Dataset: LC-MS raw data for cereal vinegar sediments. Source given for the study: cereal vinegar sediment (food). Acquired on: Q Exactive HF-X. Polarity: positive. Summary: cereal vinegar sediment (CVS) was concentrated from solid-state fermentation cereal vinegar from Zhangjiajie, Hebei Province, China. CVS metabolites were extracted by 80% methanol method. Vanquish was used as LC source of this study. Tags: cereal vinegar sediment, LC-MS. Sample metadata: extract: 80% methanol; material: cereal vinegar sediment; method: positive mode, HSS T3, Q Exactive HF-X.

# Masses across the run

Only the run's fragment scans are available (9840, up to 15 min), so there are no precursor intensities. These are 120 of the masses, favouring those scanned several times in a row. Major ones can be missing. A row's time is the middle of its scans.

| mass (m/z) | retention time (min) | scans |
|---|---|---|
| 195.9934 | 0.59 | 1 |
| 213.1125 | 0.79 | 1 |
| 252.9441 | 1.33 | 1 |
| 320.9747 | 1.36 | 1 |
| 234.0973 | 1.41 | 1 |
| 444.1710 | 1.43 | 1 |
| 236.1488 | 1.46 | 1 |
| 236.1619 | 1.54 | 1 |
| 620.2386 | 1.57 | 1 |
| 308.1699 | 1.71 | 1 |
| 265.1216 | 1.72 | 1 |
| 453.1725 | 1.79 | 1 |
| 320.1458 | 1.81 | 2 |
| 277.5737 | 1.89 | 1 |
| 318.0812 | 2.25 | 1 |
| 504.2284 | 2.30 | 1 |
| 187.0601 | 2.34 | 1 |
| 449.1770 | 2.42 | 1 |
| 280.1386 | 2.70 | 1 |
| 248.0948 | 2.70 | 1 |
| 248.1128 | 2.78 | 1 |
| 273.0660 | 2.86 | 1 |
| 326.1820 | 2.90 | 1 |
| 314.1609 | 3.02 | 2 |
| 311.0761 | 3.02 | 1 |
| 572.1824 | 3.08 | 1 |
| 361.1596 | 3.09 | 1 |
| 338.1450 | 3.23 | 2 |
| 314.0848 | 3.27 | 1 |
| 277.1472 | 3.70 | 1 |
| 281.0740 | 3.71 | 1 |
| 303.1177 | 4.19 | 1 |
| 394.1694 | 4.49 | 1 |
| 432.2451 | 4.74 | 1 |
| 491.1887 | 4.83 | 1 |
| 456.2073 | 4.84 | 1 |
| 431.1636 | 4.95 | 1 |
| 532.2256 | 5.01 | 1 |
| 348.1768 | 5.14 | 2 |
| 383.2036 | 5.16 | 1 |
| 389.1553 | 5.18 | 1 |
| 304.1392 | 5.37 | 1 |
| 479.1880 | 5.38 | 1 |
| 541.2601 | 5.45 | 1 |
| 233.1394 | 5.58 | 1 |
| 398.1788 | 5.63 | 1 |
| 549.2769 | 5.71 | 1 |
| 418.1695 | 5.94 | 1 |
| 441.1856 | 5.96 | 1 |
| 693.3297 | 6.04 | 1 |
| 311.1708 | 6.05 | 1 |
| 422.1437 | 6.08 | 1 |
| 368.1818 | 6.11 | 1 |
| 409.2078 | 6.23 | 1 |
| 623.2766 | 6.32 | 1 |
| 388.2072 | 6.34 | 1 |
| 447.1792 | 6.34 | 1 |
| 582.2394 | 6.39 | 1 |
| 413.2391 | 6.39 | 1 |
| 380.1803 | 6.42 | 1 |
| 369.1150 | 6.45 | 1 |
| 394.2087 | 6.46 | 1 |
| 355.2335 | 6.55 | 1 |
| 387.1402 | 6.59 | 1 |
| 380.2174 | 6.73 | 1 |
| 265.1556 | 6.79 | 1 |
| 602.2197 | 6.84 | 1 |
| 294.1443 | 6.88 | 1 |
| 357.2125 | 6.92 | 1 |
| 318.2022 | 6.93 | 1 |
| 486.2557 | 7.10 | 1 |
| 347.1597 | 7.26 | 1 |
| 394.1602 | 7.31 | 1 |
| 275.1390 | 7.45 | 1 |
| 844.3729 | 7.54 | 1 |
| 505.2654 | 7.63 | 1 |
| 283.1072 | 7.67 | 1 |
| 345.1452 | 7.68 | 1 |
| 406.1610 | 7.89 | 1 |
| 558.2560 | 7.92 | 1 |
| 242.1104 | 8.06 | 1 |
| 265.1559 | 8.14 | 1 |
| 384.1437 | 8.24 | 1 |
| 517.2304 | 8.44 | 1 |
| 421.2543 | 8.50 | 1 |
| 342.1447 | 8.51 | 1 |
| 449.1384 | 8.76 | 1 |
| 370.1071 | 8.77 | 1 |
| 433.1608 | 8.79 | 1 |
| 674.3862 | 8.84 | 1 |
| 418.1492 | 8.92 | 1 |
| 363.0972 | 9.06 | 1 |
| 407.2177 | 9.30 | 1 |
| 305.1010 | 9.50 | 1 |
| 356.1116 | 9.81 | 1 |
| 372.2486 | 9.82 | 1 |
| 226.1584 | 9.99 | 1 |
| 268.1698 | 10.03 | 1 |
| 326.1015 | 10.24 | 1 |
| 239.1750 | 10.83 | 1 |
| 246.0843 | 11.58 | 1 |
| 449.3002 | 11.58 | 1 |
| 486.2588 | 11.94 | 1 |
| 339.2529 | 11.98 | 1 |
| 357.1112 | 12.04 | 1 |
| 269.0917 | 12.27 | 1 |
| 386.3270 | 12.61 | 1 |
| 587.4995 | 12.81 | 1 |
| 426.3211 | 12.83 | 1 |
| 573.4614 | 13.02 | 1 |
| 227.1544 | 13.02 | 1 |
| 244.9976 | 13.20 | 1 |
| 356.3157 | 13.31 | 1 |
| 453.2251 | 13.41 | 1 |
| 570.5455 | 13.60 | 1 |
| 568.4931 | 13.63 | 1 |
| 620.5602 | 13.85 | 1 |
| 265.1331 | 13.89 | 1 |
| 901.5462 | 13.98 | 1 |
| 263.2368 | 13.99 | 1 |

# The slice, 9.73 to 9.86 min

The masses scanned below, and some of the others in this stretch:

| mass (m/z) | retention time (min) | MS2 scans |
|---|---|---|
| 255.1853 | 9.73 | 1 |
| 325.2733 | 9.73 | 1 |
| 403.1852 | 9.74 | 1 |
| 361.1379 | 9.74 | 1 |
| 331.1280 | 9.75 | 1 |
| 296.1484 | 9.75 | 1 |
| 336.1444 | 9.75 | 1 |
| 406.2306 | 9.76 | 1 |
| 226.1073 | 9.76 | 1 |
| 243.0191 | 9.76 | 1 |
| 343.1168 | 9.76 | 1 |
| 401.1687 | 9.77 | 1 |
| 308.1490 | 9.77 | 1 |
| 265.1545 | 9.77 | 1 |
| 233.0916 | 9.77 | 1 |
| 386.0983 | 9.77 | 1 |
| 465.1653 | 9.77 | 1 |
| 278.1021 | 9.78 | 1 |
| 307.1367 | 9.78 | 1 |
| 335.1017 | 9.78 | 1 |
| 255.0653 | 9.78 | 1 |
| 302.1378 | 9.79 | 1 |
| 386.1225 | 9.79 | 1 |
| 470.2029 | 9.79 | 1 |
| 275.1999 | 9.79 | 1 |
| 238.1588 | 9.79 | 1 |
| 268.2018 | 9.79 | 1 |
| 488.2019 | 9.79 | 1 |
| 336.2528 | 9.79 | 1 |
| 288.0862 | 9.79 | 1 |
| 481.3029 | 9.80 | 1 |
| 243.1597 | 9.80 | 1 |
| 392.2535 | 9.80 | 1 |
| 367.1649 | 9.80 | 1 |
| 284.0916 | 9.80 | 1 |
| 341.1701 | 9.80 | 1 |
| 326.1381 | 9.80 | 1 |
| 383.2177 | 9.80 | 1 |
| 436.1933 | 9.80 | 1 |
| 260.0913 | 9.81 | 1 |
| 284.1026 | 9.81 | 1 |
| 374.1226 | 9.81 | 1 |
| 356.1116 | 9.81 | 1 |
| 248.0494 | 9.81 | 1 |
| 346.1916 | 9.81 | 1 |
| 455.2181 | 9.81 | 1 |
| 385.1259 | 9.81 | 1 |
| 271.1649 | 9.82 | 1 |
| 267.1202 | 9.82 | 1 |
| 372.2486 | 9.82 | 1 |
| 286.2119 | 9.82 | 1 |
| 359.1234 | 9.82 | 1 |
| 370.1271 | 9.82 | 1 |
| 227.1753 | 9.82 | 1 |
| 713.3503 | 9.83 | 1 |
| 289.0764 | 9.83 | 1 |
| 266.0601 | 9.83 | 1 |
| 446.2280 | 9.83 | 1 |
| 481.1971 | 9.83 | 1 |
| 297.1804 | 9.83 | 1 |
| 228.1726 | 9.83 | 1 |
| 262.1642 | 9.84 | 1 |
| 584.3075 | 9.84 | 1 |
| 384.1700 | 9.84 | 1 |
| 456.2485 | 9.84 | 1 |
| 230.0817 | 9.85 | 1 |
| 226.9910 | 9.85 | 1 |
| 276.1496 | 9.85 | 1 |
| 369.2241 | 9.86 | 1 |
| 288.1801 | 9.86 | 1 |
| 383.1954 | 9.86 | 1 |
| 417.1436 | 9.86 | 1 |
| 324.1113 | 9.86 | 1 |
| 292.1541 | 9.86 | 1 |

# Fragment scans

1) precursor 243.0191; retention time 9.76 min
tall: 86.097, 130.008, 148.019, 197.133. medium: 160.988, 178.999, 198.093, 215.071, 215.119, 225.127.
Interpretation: No confident formula. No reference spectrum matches.

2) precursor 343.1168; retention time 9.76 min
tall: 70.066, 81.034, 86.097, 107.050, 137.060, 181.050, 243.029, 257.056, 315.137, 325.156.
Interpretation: Small ions: 107.050 C7H7O+, 86.097 C5H12N+. No confident formula. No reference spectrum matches.

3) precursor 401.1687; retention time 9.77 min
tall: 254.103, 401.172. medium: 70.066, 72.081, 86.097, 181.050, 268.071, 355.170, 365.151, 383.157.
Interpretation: C19H26N2NaO6+; most likely C19H26N2O6 as [M+Na]+. No structure assigned. This ion alone may not settle the call.
Peak formulas, by exact mass: 70.066: C4H8N+; 72.081: C4H10N+; 86.097: C5H12N+; 181.050: C9H9O4+; 254.103: C12H16NO5+; 268.071: C14H13NaO4+•; 401.172: precursor

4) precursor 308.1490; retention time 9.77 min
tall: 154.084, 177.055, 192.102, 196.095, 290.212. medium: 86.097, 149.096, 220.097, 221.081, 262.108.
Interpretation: C16H22NO5+; most likely C16H21NO5 as [M+H]+. No structure assigned.
Peak formulas, by exact mass: 86.097: C5H12N+; 149.096: C10H13O+; 177.055: C10H9O3+; 192.102: C11H14NO2+; 220.097: C12H14NO3+ loss of C4H8O2; 221.081: C12H13O4+ loss of C4H9NO

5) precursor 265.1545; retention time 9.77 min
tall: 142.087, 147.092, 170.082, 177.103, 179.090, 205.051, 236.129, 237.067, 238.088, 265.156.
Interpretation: Best ion formula, uncertain: C14H21N2O3+.
Peak formulas, by exact mass: 142.087: C7H12NO2+; 147.092: C9H11N2+; 170.082: C8H12NO3+ loss of C6H9N; 177.103: C10H13N2O+ loss of C4H8O2; 236.129: C13H18NO3+ loss of CH3N; 265.156: precursor

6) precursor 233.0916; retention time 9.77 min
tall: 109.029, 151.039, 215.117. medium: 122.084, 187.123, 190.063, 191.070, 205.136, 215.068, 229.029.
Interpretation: Small ions: 109.029 C6H5O2+. No confident formula. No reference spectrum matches.

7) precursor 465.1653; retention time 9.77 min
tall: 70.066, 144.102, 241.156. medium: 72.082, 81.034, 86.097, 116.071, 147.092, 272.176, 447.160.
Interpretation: Small ions: 147.092 C9H11N2+, 144.102 C7H14NO2+, 116.071 C5H10NO2+, 86.097 C5H12N+, 81.034 C5H5O+, 72.082 C4H10N+, 70.066 C4H8N+. No confident formula. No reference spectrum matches.

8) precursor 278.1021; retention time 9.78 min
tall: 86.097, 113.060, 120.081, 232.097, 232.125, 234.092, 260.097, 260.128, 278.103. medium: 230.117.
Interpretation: Best ion formula, uncertain: C14H16NO5+.

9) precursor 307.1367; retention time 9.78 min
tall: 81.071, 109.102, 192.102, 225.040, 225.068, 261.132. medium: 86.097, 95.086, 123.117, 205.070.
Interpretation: Precursor loses CH2O2 to 261.132. Small ions: 123.117 C9H15+, 109.102 C8H13+, 95.086 C7H11+, 86.097 C5H12N+, 81.071 C6H9+. No confident formula. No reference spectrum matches.

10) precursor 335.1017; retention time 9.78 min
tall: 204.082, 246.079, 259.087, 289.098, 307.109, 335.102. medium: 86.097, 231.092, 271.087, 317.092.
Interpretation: C19H15N2O4+; most likely C19H14N2O4 as [M+H]+. No structure assigned.
Peak formulas, by exact mass: 204.082: C15H10N+; 246.079: C16H10N2O+•; 259.087: C17H11N2O+ loss of C2H4O3; 289.098: C18H13N2O2+ loss of CH2O2; 307.109: C18H15N2O3+ loss of CO; 335.102: precursor

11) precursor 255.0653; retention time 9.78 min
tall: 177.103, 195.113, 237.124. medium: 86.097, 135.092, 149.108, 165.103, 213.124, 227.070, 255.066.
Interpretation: Small ions: 135.092 C8H11N2+, 86.097 C5H12N+. No confident formula. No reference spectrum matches.

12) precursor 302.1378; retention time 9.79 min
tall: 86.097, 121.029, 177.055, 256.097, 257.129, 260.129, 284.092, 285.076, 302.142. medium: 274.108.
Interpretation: Best ion formula, uncertain: C17H20NO4+.
Peak formulas, by exact mass: 86.097: C5H12N+; 121.029: C7H5O2+; 177.055: C10H9O3+; 260.129: C15H18NO3+ loss of C2H2O; 274.108: C15H16NO4+ loss of C2H4; 302.142: precursor

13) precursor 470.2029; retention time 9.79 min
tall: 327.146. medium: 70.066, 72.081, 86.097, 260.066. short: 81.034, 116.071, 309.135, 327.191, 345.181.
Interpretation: Small ions: 86.097 C5H12N+, 72.081 C4H10N+, 70.066 C4H8N+. No confident formula. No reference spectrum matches.

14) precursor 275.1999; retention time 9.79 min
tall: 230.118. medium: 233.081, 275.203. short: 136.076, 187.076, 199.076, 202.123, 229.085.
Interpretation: Best ion formula, uncertain: C18H27O2+. A better scan would help confirm this. Some main peaks are unassigned, so the spectrum may be mixed.

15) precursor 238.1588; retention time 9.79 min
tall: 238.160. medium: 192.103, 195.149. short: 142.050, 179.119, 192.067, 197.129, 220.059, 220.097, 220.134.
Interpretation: No confident formula. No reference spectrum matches.

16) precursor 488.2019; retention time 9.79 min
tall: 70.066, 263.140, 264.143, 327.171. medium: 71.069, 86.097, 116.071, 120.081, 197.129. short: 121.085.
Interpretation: Small ions: 120.081 C8H10N+, 116.071 C5H10NO2+, 86.097 C5H12N+, 70.066 C4H8N+. No confident formula. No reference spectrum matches.

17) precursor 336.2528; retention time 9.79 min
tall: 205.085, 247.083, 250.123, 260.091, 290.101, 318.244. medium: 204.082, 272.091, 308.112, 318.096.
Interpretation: Precursor loses H2O to 318.244. No confident formula. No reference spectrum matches.

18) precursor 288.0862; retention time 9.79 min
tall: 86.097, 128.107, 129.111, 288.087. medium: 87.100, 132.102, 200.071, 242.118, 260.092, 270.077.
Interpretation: C15H14NO5+; most likely C15H13NO5 as [M+H]+. No structure assigned.

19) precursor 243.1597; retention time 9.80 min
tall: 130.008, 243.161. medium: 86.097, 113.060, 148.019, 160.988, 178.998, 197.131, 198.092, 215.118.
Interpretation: Small ions: 113.060 C6H9O2+, 86.097 C5H12N+. No confident formula. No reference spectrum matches.

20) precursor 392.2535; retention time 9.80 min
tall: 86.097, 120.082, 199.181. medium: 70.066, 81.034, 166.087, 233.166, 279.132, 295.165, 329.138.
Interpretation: [M+H]+ of C21H33N3O4; a weak lead is Leu-Leu-Phe, CC(C)CC(N)C(=O)NC(CC(C)C)C(=O)NC(Cc1ccccc1)C(=O)O or something close to it. Likely class: Polypeptides.
Peak formulas, by exact mass: 70.066: C4H8N+; 81.034: C5H5O+; 86.097: C5H12N+; 120.082: C8H10N+; 166.087: C9H12NO2+; 199.181: C11H23N2O+; 233.166: C14H21N2O+
Possible structures for C21H33N3O4 [M+H]+ (probability): Leu-Leu-Phe, CC(C)CC(N)C(=O)NC(CC(C)C)C(=O)NC(Cc1ccccc1)C(=O)O (10%); Ile-Leu-Phe, CCC(C)C(N)C(=O)NC(CC(C)C)C(=O)NC(Cc1ccccc1)C(=O)O (5%); Leu-Ile-Phe, CCC(C)C(NC(=O)C(N)CC(C)C)C(=O)NC(Cc1ccccc1)C(=O)O (5%); Ile-Ile-Phe, CCC(C)C(N)C(=O)NC(C(=O)NC(Cc1ccccc1)C(=O)O)C(C)CC (4%); something else (76%)

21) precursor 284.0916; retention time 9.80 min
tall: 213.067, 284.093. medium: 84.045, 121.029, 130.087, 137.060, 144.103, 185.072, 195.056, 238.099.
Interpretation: Best ion formula, uncertain: C16H14NO4+. A better scan would help confirm this.

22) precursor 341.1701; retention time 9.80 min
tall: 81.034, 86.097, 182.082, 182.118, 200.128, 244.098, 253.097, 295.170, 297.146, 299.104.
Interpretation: Small ions: 86.097 C5H12N+, 81.034 C5H5O+. Candidate ion formulas, none certain: C16H25N2O6+ 0.18. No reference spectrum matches.

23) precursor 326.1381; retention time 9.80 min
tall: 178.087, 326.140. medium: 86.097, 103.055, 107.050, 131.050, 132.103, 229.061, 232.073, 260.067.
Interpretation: Best ion formula, uncertain: C19H20NO4+. A better scan would help confirm this.
Peak formulas, by exact mass: 86.097: C5H12N+; 103.055: C8H7+; 107.050: C7H7O+; 131.050: C9H7O+; 178.087: C10H12NO2+; 326.140: precursor

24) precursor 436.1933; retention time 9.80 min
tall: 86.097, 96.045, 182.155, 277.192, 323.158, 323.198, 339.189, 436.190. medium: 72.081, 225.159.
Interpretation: Small ions: 96.045 C5H6NO+, 86.097 C5H12N+, 72.081 C4H10N+. No confident formula. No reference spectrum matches.

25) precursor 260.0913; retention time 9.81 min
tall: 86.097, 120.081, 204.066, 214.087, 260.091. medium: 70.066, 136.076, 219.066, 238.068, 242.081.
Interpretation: Precursor loses H2O to 242.081, CH2O2 to 214.087. Candidate ion formulas, none certain: C14H14NO4+ 0.90. Top candidate: [M+H]+ of C14H13NO4. Assuming C14H14NO4+: assigned product ions: 242.081 C14H12NO3+, 219.066 C12H11O4+, 214.087 C13H12NO2+, 204.066 C11H10NO3+, 136.076 C8H10NO+, 120.081 C8H10N+, 70.066 C4H8N+. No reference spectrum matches.

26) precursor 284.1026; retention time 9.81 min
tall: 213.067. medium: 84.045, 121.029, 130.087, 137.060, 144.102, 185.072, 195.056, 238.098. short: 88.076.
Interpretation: [M+H]+ of C15H13N3O3; a weak lead is 2-(9H-pyrido[3,4-b]indole-3-carbonylamino)propanoic acid, CC(NC(=O)c1cc2c(cn1)[nH]c1ccccc12)C(=O)O or something close to it.
Peak formulas, by exact mass: 84.045: C4H6NO+; 121.029: C7H5O2+; 137.060: C8H9O2+; 185.072: C11H9N2O+ loss of C4H5NO2; 195.056: C12H7N2O+ loss of C3H7NO2; 213.067: C12H9N2O2+ loss of C3H5NO; 238.098: C14H12N3O+ loss of CH2O2
Possible structures for C15H13N3O3 [M+H]+ (probability): 2-(9H-pyrido[3,4-b]indole-3-carbonylamino)propanoic acid, CC(NC(=O)c1cc2c(cn1)[nH]c1ccccc12)C(=O)O (37%); something else (63%)

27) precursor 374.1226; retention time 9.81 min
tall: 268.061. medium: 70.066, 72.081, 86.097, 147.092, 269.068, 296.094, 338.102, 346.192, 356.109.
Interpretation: Precursor loses 2 H2O to 338.102. Small ions: 86.097 C5H12N+, 72.081 C4H10N+, 70.066 C4H8N+. No confident formula. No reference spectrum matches.

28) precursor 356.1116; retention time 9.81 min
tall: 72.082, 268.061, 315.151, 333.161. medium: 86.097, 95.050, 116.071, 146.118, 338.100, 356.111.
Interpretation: Small ions: 116.071 C5H10NO2+, 95.050 C6H7O+, 72.082 C4H10N+. No confident formula. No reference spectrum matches.

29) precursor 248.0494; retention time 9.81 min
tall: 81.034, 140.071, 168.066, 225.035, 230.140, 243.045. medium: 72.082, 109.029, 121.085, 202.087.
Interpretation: Reads as calcium adduct ion (CaC7H16N2O3S+).

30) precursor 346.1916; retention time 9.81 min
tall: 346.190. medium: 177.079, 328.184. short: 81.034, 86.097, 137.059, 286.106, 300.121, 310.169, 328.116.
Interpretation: Small ions: 86.097 C5H12N+, 81.034 C5H5O+. Candidate ion formulas, none certain: C19H25FN3O2+ 0.09. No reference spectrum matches.

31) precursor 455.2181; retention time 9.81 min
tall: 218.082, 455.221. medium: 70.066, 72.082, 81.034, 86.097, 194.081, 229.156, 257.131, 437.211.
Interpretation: Best ion formula, uncertain: C25H31N2O6+.
Peak formulas, by exact mass: 70.066: C4H8N+; 72.082: C4H10N+; 81.034: C5H5O+; 86.097: C5H12N+; 194.081: C10H12NO3+; 218.082: C12H12NO3+; 229.156: C11H21N2O3+; 455.221: precursor
Possible structures for C25H30N2O6 [M+H]+ (probability): beta-Funaltrexamine, COC(=O)C=CC(=O)NC1CCC2(O)C3Cc4ccc(O)c5c4C2(CCN3CC2CC2)C1O5 (10%); something else (90%)

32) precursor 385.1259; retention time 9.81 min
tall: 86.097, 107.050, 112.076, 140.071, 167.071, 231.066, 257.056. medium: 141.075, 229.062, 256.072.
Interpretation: Small ions: 140.071 C7H10NO2+, 112.076 C6H10NO+, 107.050 C7H7O+, 86.097 C5H12N+. No confident formula. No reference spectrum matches.

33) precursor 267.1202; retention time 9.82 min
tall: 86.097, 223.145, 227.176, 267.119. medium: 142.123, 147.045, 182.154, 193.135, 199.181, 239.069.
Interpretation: No confident formula. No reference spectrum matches.

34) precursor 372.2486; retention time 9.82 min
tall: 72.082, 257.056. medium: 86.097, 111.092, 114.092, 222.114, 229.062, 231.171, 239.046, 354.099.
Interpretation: C18H34N3O5+; most likely C18H33N3O5 as [M+H]+. No structure assigned.

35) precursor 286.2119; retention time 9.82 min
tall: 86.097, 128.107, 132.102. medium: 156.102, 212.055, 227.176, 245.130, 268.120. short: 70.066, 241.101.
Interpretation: Best ion formula, uncertain: C14H28N3O3+. This ion alone may not settle the call.
Peak formulas, by exact mass: 86.097: C5H12N+; 128.107: C7H14NO+; 132.102: C6H14NO2+; 156.102: C8H14NO2+; 227.176: C12H23N2O2+ loss of C2H5NO

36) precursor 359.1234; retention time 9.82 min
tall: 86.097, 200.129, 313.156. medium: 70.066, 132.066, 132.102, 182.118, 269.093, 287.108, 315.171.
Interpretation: Best ion formula, uncertain: C18H19N2O6+. A better scan would help confirm this.

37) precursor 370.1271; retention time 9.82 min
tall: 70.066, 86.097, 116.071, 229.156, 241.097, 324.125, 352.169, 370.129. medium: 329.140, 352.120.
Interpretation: Small ions: 116.071 C5H10NO2+, 86.097 C5H12N+, 70.066 C4H8N+. No confident formula. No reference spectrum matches.

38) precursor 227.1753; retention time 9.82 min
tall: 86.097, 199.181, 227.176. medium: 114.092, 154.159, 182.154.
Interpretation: [M+H]+ of C12H22N2O2; a weak lead is Cyclo(L-leucyl-leucyl), CC(C)CC1NC(=O)C(CC(C)C)NC1=O or something close to it. Likely class: Carboxylic acids and derivatives.
Peak formulas, by exact mass: 86.097: C5H12N+; 114.092: C6H12NO+; 154.159: C10H20N+ loss of C2H3NO2; 182.154: C11H20NO+ loss of CH3NO; 199.181: C11H23N2O+ loss of CO; 227.176: precursor

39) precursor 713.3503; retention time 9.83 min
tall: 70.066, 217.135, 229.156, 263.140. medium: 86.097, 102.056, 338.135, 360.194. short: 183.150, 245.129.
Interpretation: Small ions: 102.056 C4H8NO2+, 86.097 C5H12N+, 70.066 C4H8N+. No confident formula. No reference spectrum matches.

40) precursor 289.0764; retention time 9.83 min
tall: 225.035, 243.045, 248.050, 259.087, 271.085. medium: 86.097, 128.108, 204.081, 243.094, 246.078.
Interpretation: Small ions: 86.097 C5H12N+. No confident formula. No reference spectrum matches.

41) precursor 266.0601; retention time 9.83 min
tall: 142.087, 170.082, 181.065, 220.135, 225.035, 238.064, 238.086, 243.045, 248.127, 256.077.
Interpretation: No confident formula. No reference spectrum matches.

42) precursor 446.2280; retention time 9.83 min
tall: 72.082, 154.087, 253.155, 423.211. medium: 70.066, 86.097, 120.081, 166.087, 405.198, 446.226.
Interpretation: Small ions: 154.087 C8H12NO2+, 120.081 C8H10N+, 86.097 C5H12N+, 70.066 C4H8N+. Candidate ion formulas, none certain: C23H32N3O6+ 0.17. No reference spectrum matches.

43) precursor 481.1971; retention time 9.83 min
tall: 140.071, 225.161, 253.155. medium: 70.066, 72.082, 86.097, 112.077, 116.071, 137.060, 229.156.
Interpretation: Candidate ion formulas, none certain: C26H29N2O7+ 0.80. Top candidate: [M+H]+ of C26H28N2O7. Assuming C26H29N2O7+: peaks explained: 253.155 C13H21N2O3+, 229.156 C11H21N2O3+, 225.161 C12H21N2O2+, 140.071 C7H10NO2+, 137.060 C8H9O2+, 116.071 C5H10NO2+, 112.077 C6H10NO+, 86.097 C5H12N+, 72.082 C4H10N+, 70.066 C4H8N+. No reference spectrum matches.

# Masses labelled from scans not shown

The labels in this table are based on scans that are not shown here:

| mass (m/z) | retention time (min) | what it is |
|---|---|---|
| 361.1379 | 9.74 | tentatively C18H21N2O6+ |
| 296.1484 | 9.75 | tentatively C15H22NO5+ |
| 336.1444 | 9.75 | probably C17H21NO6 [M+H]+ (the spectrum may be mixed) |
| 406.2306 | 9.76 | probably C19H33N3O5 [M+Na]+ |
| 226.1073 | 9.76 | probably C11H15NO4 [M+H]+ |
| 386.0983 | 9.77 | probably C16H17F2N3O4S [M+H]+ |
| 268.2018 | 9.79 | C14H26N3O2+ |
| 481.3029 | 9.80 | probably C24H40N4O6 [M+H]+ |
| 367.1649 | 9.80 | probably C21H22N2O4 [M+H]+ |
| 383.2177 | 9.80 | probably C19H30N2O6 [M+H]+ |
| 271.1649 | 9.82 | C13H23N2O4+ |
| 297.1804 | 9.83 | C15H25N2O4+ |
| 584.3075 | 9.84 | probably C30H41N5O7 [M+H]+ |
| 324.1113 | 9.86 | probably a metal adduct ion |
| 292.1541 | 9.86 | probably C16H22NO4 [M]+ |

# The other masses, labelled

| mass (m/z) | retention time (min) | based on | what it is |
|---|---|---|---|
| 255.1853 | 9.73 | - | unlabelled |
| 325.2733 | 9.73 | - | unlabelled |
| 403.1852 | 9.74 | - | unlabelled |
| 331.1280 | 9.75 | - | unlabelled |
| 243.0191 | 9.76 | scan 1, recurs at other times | unlabelled (perhaps background, or a peak's tail) |
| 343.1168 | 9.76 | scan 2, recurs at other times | unlabelled (perhaps background, or a peak's tail) |
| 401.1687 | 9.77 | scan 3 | probably C19H26N2O6 [M+Na]+ |
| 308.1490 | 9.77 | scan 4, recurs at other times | probably C16H21NO5 [M+H]+ (perhaps background, or a peak's tail) |
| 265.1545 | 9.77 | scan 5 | tentatively C14H21N2O3+ |
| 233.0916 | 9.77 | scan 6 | unlabelled |
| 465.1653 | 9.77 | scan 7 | unlabelled |
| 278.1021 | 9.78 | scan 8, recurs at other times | tentatively C14H16NO5+ (perhaps background, or a peak's tail) |
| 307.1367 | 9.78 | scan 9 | unlabelled |
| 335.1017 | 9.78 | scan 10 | probably C19H14N2O4 [M+H]+ |
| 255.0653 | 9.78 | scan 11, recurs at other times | unlabelled (perhaps background, or a peak's tail) |
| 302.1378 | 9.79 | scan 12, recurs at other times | tentatively C17H20NO4+ (perhaps background, or a peak's tail) |
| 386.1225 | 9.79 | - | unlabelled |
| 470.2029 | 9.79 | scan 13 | unlabelled |
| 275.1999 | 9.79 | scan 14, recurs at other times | tentatively C18H27O2+ (the spectrum may be mixed) (perhaps background, or a peak's tail) |
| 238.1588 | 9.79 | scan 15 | unlabelled |
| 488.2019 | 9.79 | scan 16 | unlabelled |
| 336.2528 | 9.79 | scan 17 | unlabelled |
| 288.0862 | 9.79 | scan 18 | probably C15H13NO5 [M+H]+ |
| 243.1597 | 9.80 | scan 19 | unlabelled |
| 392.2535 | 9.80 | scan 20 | tentatively Leu-Leu-Phe or an isomer, C21H33N3O4 [M+H]+ |
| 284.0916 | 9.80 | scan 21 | tentatively C16H14NO4+ |
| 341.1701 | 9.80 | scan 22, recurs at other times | unlabelled (perhaps background, or a peak's tail) |
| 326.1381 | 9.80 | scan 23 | tentatively C19H20NO4+ |
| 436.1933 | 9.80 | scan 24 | unlabelled |
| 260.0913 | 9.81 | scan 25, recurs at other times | unlabelled (perhaps background, or a peak's tail) |
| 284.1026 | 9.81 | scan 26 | tentatively 2-(9H-pyrido[3,4-b]indole-3-carbonylamino)propanoic acid or an isomer, C15H13N3O3 [M+H]+ |
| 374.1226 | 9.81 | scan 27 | unlabelled |
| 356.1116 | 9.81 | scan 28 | unlabelled |
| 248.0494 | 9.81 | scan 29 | probably a calcium adduct ion |
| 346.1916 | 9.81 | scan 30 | unlabelled |
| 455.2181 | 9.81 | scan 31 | tentatively C25H31N2O6+ |
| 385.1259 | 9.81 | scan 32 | unlabelled |
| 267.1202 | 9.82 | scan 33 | unlabelled |
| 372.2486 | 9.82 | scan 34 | probably C18H33N3O5 [M+H]+ |
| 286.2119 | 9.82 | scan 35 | tentatively C14H28N3O3+ |
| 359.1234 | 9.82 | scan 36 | tentatively C18H19N2O6+ |
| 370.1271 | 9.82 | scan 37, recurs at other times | unlabelled (perhaps background, or a peak's tail) |
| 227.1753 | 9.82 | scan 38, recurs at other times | tentatively Cyclo(L-leucyl-leucyl) or an isomer, C12H22N2O2 [M+H]+ (perhaps background, or a peak's tail) |
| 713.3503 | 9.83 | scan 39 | unlabelled |
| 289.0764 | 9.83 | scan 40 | unlabelled |
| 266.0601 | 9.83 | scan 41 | unlabelled |
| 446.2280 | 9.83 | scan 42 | unlabelled |
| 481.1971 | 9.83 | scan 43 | unlabelled |
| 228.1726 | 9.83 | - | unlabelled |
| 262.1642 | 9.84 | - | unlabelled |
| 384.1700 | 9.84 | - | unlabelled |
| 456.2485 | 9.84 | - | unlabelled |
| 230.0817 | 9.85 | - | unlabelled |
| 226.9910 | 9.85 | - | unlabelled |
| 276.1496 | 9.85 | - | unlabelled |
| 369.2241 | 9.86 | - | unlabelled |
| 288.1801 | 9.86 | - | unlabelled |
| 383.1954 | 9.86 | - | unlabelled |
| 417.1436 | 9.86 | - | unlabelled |